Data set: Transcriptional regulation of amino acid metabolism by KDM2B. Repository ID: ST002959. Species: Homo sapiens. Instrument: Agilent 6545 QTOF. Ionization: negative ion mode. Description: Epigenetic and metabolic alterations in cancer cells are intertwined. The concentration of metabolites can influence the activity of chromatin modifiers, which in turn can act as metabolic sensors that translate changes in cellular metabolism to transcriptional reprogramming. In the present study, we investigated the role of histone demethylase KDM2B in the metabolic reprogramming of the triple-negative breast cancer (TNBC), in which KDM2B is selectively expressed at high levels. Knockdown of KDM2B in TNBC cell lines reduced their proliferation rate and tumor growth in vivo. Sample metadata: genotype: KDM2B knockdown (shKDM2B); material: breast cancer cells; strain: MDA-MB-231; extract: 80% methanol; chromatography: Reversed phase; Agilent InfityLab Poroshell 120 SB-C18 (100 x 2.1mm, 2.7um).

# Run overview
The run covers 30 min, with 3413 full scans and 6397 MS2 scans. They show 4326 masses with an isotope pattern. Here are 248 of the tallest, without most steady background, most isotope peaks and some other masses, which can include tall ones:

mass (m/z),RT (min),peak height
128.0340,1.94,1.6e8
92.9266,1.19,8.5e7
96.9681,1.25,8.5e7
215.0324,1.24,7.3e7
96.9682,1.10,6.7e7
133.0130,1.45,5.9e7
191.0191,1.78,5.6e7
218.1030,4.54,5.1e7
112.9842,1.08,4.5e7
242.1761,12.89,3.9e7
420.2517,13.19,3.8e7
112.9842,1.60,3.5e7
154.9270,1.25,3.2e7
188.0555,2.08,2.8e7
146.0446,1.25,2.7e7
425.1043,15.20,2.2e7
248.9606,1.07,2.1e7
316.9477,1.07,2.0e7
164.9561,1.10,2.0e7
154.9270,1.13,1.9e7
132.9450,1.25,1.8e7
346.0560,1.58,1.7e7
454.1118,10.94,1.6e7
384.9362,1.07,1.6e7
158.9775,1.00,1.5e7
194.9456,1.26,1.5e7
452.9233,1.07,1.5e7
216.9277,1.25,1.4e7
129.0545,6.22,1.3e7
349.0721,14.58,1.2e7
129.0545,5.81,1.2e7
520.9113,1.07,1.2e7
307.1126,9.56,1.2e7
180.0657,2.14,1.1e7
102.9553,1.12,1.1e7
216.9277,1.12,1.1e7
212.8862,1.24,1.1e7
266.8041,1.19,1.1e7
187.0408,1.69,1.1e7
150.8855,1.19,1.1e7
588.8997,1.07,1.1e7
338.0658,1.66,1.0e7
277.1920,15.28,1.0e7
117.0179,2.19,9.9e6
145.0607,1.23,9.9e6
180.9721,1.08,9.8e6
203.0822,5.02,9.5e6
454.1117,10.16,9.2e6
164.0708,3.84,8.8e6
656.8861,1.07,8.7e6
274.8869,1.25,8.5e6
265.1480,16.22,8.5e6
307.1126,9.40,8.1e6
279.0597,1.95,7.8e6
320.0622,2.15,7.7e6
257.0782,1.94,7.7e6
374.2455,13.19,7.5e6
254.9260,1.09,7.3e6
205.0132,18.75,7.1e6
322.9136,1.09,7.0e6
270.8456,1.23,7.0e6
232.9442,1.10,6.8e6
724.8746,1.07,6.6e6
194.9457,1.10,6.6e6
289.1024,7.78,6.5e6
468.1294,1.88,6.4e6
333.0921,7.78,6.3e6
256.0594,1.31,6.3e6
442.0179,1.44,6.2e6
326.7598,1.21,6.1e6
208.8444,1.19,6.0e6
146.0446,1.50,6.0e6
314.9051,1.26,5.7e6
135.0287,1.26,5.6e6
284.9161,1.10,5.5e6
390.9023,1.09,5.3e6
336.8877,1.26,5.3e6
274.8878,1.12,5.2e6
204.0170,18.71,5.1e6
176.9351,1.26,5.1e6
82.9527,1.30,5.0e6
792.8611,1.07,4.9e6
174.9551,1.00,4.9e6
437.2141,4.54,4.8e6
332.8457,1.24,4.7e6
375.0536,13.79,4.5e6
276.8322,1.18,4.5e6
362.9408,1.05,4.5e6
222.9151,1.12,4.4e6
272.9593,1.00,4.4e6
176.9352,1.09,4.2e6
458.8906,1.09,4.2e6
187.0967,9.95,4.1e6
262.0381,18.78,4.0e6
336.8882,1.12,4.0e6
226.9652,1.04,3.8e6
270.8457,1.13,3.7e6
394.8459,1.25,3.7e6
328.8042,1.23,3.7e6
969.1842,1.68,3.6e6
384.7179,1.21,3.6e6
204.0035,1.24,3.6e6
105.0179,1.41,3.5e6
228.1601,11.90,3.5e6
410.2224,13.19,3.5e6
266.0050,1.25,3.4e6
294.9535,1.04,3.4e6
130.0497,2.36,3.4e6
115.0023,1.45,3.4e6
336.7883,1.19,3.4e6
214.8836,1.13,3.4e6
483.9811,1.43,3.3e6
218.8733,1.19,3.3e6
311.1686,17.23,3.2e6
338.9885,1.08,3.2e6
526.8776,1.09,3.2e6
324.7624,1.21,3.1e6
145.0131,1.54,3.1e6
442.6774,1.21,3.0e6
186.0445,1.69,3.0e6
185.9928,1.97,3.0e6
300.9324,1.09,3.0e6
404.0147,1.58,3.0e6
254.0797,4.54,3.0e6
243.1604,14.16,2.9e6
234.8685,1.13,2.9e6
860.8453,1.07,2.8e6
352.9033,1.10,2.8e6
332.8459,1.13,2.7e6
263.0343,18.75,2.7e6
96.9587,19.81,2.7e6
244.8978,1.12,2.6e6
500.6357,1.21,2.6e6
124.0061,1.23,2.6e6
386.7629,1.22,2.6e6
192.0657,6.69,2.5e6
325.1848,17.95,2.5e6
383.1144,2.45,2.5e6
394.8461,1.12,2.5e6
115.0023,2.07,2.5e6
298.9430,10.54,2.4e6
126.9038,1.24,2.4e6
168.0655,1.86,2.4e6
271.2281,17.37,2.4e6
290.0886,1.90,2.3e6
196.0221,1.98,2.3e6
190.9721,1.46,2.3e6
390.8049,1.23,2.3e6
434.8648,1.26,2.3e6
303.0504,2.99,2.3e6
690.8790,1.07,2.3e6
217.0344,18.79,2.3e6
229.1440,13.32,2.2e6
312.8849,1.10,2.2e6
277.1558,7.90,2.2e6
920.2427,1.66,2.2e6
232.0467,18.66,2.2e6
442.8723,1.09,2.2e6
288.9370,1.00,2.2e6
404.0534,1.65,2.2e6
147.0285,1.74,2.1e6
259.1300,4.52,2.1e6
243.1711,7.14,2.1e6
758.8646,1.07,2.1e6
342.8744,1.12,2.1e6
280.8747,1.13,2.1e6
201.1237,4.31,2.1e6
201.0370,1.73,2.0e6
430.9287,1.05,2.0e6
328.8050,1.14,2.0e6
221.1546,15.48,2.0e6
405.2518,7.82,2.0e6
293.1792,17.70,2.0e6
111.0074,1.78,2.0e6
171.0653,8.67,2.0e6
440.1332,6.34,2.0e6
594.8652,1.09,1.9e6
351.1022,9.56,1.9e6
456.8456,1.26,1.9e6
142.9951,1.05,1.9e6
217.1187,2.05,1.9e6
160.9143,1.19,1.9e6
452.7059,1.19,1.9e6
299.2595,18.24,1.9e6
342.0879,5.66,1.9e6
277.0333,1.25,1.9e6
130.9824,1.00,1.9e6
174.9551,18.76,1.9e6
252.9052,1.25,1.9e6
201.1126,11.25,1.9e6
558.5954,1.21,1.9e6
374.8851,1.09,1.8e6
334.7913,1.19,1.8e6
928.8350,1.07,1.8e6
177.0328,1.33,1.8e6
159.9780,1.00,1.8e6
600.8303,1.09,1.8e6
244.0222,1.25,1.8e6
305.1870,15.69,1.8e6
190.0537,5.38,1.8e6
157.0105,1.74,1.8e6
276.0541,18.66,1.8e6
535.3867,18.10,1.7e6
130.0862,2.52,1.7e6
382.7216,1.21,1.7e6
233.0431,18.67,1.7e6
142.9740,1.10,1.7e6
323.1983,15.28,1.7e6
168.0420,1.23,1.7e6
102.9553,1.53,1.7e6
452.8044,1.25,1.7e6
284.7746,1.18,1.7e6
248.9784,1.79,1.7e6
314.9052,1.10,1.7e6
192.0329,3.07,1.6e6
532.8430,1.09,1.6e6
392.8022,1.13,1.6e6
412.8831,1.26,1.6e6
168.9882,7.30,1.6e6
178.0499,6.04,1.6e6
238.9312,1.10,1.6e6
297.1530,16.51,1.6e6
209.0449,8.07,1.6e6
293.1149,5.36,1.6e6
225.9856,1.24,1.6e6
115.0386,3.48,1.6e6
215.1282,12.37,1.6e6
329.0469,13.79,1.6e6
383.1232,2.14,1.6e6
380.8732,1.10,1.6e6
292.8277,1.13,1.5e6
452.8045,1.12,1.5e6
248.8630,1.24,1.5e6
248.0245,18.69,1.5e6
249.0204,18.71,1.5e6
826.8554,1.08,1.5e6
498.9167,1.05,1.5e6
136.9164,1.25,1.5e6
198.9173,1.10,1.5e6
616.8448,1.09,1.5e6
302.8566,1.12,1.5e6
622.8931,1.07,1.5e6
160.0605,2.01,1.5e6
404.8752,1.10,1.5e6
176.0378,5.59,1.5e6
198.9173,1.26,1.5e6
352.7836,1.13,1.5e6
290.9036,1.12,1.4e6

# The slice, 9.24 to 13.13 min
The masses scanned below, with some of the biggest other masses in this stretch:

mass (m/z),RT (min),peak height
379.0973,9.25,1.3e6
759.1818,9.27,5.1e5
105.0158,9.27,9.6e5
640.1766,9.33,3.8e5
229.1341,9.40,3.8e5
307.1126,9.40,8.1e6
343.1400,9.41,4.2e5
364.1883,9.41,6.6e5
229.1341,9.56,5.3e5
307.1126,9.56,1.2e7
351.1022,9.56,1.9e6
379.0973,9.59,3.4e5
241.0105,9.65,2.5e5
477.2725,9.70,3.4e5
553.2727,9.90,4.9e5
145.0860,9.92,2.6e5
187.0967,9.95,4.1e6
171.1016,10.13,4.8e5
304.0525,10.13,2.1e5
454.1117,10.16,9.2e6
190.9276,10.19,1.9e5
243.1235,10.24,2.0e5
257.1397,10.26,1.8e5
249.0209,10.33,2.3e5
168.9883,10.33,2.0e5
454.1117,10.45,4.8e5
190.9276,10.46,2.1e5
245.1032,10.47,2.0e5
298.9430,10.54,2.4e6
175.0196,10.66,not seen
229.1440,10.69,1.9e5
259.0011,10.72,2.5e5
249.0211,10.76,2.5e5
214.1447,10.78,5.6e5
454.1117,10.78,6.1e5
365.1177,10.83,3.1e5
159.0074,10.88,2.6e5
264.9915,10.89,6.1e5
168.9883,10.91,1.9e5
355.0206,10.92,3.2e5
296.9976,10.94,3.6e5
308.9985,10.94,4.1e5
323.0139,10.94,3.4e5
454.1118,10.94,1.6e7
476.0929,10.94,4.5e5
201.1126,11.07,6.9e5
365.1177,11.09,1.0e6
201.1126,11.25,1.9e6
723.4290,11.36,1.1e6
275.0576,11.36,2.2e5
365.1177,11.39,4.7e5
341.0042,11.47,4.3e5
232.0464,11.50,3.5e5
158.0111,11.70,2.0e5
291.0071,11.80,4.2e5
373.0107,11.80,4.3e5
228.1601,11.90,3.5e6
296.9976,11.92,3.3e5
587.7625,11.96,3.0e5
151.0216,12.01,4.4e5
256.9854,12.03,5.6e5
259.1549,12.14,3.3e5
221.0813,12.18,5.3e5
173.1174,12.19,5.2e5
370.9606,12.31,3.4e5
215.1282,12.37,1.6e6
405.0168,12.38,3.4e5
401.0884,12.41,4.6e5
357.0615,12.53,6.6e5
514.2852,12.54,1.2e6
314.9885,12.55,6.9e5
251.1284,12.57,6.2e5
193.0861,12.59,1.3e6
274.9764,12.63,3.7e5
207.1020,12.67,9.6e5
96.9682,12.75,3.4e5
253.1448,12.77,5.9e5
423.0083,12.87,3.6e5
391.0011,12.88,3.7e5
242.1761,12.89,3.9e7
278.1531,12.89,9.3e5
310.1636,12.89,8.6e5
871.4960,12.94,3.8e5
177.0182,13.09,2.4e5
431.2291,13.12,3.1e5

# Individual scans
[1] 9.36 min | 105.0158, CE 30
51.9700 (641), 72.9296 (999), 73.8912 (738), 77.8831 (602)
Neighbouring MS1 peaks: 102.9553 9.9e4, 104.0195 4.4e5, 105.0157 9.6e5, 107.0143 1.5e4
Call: Likely inorganic or metal-containing ion.

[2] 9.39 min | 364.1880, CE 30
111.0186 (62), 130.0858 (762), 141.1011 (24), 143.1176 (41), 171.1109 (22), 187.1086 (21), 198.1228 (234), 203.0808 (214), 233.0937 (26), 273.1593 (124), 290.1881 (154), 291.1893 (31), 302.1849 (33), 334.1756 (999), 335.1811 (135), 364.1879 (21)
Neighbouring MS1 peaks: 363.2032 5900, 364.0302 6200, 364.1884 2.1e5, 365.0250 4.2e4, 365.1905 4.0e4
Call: Tentatively Phe-Ser-Leu, CC(C)CC(NC(=O)C(CO)NC(=O)C(N)Cc1ccccc1)C(=O)O or a related isomer (C18H27N3O5, [M-H]-). Likely class: Polypeptides.
Fragment ions:
  364.1879 precursor
  334.1756 C17H24N3O4-
  273.1593 C16H21N2O2-
  203.0808 C11H11N2O2-
  198.1228 C9H16N3O2-
  143.1176 C7H15N2O-
  130.0858 C6H12NO2-
  111.0186 C4H3N2O2-
Ranked candidates for C18H27N3O5 [M-H]-:
  Phe-Ser-Leu, CC(C)CC(NC(=O)C(CO)NC(=O)C(N)Cc1ccccc1)C(=O)O 13%
  Phe-Ser-Ile, CCC(C)C(NC(=O)C(CO)NC(=O)C(N)Cc1ccccc1)C(=O)O 11%
  other 76%

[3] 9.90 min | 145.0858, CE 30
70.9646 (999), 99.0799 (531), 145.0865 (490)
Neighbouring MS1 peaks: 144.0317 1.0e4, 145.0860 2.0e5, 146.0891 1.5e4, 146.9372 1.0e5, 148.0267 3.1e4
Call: Best ion formula, uncertain: C7H13O3-.

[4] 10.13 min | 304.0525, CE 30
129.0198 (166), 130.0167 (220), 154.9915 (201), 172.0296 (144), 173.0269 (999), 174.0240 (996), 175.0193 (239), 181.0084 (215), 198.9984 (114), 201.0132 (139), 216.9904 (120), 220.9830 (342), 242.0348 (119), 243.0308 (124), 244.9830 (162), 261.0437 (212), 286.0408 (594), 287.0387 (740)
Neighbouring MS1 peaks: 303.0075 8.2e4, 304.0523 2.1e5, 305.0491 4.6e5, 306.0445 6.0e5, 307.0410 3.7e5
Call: Neutral losses: H2O to 286.0408, HNCO to 261.0437.

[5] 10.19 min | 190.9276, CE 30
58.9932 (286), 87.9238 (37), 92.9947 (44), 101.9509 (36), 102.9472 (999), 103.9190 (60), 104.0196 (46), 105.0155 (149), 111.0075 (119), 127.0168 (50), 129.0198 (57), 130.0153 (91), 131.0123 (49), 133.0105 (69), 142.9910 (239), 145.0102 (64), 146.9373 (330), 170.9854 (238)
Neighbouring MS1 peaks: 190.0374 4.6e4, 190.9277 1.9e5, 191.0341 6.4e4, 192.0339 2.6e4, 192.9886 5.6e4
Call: Likely inorganic or metal-containing ion.

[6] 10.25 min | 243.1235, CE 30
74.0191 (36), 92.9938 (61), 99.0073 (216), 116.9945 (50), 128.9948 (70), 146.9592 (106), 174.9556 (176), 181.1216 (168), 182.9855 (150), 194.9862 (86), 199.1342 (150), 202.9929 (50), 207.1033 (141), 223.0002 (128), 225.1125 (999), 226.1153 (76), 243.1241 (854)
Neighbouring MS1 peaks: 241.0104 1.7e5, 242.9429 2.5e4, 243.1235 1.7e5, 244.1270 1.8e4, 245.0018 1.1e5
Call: Ranked ion formulas (unconfirmed): C12H19O5-, score 0.92. The first would be C12H20O5 as [M-H]-. Under C12H19O5-: peaks explained: 225.1125 C12H17O4-, 181.1216 C11H17O2-, 99.0073 C4H3O3-. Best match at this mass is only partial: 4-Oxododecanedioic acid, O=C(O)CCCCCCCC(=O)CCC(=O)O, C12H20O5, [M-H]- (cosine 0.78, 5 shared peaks).

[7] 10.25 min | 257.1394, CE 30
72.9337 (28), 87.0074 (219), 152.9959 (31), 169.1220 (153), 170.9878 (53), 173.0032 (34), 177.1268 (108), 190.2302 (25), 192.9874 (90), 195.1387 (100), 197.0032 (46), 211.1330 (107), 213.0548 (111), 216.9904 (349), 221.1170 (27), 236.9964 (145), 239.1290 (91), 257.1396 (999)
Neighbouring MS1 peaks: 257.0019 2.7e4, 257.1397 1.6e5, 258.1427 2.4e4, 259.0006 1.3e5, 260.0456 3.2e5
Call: Neutral losses: CH2O2 to 211.1330.

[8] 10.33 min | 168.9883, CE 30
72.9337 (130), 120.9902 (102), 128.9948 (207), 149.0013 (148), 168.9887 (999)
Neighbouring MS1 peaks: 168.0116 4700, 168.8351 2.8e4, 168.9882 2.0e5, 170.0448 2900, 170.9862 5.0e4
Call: Likely inorganic or metal-containing ion. This scan alone may not settle the call.

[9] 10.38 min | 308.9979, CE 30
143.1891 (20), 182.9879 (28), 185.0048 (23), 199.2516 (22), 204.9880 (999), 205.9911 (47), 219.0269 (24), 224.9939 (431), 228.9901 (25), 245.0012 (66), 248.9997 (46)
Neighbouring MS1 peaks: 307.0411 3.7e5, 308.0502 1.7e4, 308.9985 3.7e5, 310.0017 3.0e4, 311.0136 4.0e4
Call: Likely formula C6H5F7O2 ([M-H+HCOONa]-, ion C7H5F7NaO4-). Another ion of the same compound would help confirm this.
Fragment ions:
  224.9939 C6H3F5NaO2-

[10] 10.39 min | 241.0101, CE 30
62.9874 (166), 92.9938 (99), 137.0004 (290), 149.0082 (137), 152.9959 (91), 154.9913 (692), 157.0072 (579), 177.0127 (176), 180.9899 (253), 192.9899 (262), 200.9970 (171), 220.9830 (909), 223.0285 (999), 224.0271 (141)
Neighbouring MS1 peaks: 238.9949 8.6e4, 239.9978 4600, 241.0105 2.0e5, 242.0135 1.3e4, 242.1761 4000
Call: Best ion formula, uncertain: C6H4F7O2-.

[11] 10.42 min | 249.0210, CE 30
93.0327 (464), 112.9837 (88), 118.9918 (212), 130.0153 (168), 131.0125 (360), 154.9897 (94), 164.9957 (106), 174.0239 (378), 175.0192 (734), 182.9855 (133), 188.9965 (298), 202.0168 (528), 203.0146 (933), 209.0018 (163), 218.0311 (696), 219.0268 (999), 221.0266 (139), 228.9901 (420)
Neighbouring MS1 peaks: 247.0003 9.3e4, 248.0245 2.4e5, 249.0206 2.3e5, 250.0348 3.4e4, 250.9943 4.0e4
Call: Neutral losses: CH2O2 to 203.0146, C2H2O3 to 175.0192.

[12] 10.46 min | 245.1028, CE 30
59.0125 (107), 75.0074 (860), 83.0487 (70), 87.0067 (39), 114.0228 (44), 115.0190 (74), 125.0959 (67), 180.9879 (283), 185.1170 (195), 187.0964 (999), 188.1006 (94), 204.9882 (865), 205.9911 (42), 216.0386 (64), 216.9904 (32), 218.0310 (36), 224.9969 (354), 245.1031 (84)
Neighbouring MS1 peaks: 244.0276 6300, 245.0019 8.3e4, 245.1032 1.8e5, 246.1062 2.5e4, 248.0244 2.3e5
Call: Best ion formula, uncertain: C11H17O6-.
Fragment ions:
  245.1031 precursor
  187.0964 C9H15O4-
  125.0959 C8H13O-
  83.0487 C5H7O-
  75.0074 C2H3O3-
  59.0125 C2H3O2-

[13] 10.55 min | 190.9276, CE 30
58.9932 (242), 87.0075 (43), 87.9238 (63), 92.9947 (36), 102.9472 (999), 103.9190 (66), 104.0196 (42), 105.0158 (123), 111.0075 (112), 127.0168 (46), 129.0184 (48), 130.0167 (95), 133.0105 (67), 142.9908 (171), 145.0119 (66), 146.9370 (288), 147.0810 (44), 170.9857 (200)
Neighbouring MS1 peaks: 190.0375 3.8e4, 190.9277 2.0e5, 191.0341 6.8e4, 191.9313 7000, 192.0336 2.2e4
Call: Likely inorganic or metal-containing ion.

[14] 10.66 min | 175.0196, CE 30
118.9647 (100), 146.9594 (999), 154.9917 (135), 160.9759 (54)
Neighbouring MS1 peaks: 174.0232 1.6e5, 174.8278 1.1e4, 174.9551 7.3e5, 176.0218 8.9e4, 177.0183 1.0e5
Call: Likely inorganic or metal-containing ion.

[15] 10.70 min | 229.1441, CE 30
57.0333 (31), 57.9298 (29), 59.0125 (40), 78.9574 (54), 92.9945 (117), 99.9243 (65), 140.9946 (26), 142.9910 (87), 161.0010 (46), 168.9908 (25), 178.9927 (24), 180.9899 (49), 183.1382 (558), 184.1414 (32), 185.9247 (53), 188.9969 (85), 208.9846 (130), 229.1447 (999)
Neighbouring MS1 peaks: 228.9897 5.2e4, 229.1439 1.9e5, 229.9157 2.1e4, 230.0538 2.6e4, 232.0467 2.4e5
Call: Neutral losses: CH2O2 to 183.1382. Ranked ion formulas (unconfirmed): C12H21O4-, score 0.33.

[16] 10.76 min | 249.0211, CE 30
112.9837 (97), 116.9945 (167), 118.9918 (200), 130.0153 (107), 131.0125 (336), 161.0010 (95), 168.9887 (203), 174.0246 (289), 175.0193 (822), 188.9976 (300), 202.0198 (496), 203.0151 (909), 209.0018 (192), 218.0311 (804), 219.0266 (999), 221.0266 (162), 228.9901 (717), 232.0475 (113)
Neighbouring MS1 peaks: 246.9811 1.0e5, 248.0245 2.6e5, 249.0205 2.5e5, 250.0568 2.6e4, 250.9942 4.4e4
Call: Neutral losses: CH2O2 to 203.0151, C2H4O2 to 188.9976, C2H2O3 to 175.0193.

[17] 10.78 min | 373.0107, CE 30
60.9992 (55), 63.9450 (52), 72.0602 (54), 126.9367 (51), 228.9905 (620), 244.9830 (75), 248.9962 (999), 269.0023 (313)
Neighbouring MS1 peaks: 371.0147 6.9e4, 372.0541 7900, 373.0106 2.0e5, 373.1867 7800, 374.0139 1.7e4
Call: Likely metal adduct ion.

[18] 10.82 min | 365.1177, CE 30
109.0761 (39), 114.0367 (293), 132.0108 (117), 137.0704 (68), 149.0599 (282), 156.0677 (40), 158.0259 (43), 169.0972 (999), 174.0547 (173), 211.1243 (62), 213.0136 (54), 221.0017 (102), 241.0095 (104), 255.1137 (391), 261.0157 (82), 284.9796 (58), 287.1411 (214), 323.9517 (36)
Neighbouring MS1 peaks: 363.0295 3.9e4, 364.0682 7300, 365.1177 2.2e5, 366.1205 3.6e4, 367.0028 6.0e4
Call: [M-H]- of C17H22N2O5S; best candidate, uncertain: COC(=O)C(NC(=O)Cc1ccccc1)C1NC(C(=O)O)C(C)(C)S1. Likely class: Carboxylic acids and derivatives.
Fragment ions:
  221.0017 C9H5N2O3S-
  174.0547 C10H8NO2-
  169.0972 C8H13N2O2-
  149.0599 C9H9O2-
  137.0704 C7H9N2O-
  132.0108 C4H6NO2S-
  114.0367 C5H8NS-
Ranked candidates for C17H22N2O5S [M-H]-:
  COC(=O)C(NC(=O)Cc1ccccc1)C1NC(C(=O)O)C(C)(C)S1 53%
  COC(=O)C(=CNC(C(=O)O)C(C)(C)S)NC(=O)Cc1ccccc1 6%
  other 41%

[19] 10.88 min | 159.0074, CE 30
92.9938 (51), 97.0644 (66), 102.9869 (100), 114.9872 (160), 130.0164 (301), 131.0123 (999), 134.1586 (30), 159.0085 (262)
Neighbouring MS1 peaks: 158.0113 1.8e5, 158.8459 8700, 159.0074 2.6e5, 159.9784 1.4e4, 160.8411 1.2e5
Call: Likely formula C9H4O3 ([M-H]-, ion C9H3O3-).

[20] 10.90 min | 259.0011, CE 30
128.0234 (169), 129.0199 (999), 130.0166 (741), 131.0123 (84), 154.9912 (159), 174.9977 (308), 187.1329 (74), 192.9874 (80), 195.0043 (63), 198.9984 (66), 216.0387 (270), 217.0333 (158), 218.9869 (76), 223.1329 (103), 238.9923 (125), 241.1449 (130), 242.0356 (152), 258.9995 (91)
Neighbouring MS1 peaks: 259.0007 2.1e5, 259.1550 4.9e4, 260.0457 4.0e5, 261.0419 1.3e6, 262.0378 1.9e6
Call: Neutral losses: HF to 238.9923.

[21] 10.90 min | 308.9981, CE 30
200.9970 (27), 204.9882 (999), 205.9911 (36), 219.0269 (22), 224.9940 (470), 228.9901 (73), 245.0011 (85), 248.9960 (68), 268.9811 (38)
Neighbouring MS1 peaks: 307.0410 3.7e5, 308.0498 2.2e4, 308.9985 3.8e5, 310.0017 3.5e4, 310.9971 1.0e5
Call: Best ion formula, uncertain: C7H5F7NaO4-. Another ion of the same compound would help confirm this.
Fragment ions:
  248.9960 C5H4F6NaO3-
  245.0011 C6H4F6NaO2-
  224.9940 C6H3F5NaO2-

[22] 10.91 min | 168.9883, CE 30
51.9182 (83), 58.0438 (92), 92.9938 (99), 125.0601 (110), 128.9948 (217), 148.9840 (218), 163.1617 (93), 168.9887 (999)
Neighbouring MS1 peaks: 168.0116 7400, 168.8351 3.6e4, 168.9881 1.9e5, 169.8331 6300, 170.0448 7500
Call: Likely inorganic or metal-containing ion. This scan alone may not settle the call.

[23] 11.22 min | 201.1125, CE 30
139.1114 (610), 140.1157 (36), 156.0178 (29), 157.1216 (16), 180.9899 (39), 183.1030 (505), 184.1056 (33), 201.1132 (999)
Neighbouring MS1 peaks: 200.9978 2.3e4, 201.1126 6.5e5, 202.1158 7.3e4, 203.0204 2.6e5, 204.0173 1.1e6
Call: Best ion formula, uncertain: C10H17O4-. This scan alone may not settle the call.
Fragment ions:
  201.1132 precursor
  139.1114 C9H15O-

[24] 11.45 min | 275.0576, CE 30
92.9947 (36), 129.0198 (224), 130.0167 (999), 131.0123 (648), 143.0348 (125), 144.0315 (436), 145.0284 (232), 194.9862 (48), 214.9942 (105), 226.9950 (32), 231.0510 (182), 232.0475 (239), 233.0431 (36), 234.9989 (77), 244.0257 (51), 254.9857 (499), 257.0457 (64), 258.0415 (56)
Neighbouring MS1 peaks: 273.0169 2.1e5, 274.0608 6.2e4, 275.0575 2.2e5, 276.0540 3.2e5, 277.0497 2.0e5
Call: Reads as nickel adduct ion (NiC12H15N3O-).

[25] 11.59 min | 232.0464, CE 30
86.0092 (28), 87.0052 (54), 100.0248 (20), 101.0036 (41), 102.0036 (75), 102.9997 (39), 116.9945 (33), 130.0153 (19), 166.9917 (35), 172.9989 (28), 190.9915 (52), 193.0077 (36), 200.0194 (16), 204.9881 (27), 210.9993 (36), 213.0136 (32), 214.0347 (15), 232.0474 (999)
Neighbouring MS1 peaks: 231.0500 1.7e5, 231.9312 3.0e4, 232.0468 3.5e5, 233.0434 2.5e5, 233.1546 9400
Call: Neutral losses: H2O to 214.0347, CH4O to 200.0194.

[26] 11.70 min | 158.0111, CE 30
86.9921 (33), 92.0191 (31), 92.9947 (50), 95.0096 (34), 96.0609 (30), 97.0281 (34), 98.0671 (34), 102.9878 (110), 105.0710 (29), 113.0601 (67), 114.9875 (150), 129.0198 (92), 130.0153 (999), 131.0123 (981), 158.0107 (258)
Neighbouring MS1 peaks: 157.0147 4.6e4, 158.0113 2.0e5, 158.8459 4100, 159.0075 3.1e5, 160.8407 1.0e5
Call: Neutral losses: CO to 130.0153.

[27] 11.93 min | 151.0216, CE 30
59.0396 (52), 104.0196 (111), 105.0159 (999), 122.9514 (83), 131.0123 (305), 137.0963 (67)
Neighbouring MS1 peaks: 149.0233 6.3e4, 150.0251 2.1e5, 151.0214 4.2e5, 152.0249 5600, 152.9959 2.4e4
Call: Neutral losses: CH2O2 to 105.0159.

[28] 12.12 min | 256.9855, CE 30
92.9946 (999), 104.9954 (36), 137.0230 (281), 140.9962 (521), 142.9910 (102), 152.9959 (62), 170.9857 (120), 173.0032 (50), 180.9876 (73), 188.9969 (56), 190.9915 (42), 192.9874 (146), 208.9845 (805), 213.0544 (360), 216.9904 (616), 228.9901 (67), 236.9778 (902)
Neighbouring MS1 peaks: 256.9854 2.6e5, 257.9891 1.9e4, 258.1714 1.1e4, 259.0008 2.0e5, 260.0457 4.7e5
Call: Neutral losses: HF to 236.9778.

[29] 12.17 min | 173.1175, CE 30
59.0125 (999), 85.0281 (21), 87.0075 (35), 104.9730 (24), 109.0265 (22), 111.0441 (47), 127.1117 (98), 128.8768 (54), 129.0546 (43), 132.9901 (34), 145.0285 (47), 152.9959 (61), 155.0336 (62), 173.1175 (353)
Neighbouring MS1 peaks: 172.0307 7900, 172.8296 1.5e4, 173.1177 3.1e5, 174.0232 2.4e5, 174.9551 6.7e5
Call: No annotation.

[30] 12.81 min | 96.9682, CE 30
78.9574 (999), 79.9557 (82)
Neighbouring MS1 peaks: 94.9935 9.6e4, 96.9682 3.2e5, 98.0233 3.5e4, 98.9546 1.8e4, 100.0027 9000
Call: Likely inorganic or metal-containing ion.

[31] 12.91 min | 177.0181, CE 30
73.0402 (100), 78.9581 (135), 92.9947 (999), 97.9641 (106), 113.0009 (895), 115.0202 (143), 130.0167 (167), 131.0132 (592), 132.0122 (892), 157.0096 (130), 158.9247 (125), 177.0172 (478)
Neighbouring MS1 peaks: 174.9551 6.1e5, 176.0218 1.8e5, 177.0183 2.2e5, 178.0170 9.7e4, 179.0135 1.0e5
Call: Neutral losses: HF to 157.0096, CH2O2 + H2O to 113.0009.

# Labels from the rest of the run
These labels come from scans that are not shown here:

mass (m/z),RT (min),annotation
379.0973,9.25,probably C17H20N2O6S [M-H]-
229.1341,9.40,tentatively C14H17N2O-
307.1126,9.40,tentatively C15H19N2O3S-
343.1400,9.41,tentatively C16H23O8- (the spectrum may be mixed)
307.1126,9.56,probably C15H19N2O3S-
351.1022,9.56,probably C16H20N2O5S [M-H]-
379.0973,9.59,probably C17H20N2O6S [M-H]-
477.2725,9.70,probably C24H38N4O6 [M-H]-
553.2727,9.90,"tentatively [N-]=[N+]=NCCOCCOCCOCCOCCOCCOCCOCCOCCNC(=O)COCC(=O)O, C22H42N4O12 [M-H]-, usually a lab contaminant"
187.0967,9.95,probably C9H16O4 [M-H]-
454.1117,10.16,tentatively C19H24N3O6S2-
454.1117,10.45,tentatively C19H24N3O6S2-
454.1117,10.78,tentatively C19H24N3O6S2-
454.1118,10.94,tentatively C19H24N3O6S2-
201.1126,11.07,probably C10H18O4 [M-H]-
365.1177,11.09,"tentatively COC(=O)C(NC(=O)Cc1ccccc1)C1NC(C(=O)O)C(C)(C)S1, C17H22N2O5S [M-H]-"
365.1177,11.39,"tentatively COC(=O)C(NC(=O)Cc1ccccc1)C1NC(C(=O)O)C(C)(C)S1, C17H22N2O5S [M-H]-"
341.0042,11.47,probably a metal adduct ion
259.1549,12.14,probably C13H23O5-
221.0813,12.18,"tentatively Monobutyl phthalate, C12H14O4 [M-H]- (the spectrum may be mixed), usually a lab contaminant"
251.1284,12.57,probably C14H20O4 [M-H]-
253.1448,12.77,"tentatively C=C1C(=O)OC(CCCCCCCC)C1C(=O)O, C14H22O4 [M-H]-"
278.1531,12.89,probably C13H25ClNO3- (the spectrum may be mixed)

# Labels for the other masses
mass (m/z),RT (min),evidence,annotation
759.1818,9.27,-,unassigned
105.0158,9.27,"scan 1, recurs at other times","probably an inorganic or metal-containing ion (perhaps background, or a peak's tail)"
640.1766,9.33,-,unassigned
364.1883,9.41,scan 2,"tentatively Phe-Ser-Leu or an isomer, C18H27N3O5 [M-H]-"
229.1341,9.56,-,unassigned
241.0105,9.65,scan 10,tentatively C6H4F7O2-
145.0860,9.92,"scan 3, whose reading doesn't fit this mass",unassigned
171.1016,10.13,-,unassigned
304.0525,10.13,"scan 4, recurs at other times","unassigned (perhaps background, or a peak's tail)"
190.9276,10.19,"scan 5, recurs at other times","probably an inorganic or metal-containing ion (perhaps background, or a peak's tail)"
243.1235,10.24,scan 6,unassigned
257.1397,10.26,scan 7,unassigned
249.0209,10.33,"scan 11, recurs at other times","unassigned (perhaps background, or a peak's tail)"
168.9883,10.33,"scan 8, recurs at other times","probably an inorganic or metal-containing ion (perhaps background, or a peak's tail)"
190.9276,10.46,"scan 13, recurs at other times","probably an inorganic or metal-containing ion (perhaps background, or a peak's tail)"
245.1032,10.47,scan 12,tentatively C11H17O6-
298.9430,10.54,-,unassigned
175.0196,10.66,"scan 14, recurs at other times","probably an inorganic or metal-containing ion (not in the survey scan, so doubtful) (perhaps background, or a peak's tail)"
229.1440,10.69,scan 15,unassigned
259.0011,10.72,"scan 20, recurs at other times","unassigned (perhaps background, or a peak's tail)"
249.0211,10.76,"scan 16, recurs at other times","unassigned (perhaps background, or a peak's tail)"
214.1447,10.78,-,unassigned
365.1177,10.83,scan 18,"tentatively COC(=O)C(NC(=O)Cc1ccccc1)C1NC(C(=O)O)C(C)(C)S1, C17H22N2O5S [M-H]-"
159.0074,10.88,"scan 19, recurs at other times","probably C9H4O3 [M-H]- (perhaps background, or a peak's tail)"
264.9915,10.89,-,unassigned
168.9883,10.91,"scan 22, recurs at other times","probably an inorganic or metal-containing ion (perhaps background, or a peak's tail)"
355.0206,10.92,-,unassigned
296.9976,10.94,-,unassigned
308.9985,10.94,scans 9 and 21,probably C6H5F7O2 [M-H+HCOONa]-
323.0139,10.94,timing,probably [M-H+CH3COONa]- of the molecule that gives 308.9985 (C6H5F7O2)
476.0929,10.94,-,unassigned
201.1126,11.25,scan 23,tentatively C10H17O4-
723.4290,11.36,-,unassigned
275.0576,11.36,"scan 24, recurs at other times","probably a nickel adduct ion (perhaps background, or a peak's tail)"
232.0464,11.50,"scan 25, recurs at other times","unassigned (perhaps background, or a peak's tail)"
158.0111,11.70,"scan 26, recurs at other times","unassigned (perhaps background, or a peak's tail)"
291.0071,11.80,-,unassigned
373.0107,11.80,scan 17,probably a metal adduct ion
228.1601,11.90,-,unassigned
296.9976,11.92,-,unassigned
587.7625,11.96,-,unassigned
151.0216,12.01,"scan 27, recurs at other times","unassigned (perhaps background, or a peak's tail)"
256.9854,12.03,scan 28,unassigned
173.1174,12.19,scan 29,unassigned
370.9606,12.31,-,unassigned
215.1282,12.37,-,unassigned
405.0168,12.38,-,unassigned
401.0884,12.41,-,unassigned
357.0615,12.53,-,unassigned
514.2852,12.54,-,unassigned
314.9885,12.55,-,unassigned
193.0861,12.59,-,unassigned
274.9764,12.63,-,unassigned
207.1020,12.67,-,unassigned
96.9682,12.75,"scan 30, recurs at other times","probably an inorganic or metal-containing ion (perhaps background, or a peak's tail)"
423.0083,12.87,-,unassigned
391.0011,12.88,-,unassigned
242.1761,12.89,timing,probably [M-H]- of the molecule that gives 278.1531 (C13H25NO3)
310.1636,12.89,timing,probably [M-H+HCOONa]- of the molecule that gives 278.1531 (C13H25NO3)
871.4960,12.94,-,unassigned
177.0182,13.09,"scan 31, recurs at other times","unassigned (perhaps background, or a peak's tail)"
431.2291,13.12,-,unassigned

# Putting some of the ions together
- At 10.94 min, 2 masses probably come from one molecule, C6H5F7O2: 308.9985 [M-H+HCOONa]- and 323.0139 [M-H+CH3COONa]-.
- At 12.89 min, 3 masses probably come from one molecule, C13H25NO3: 278.1531 [M+Cl]-, 242.1761 [M-H]- and 310.1636 [M-H+HCOONa]-.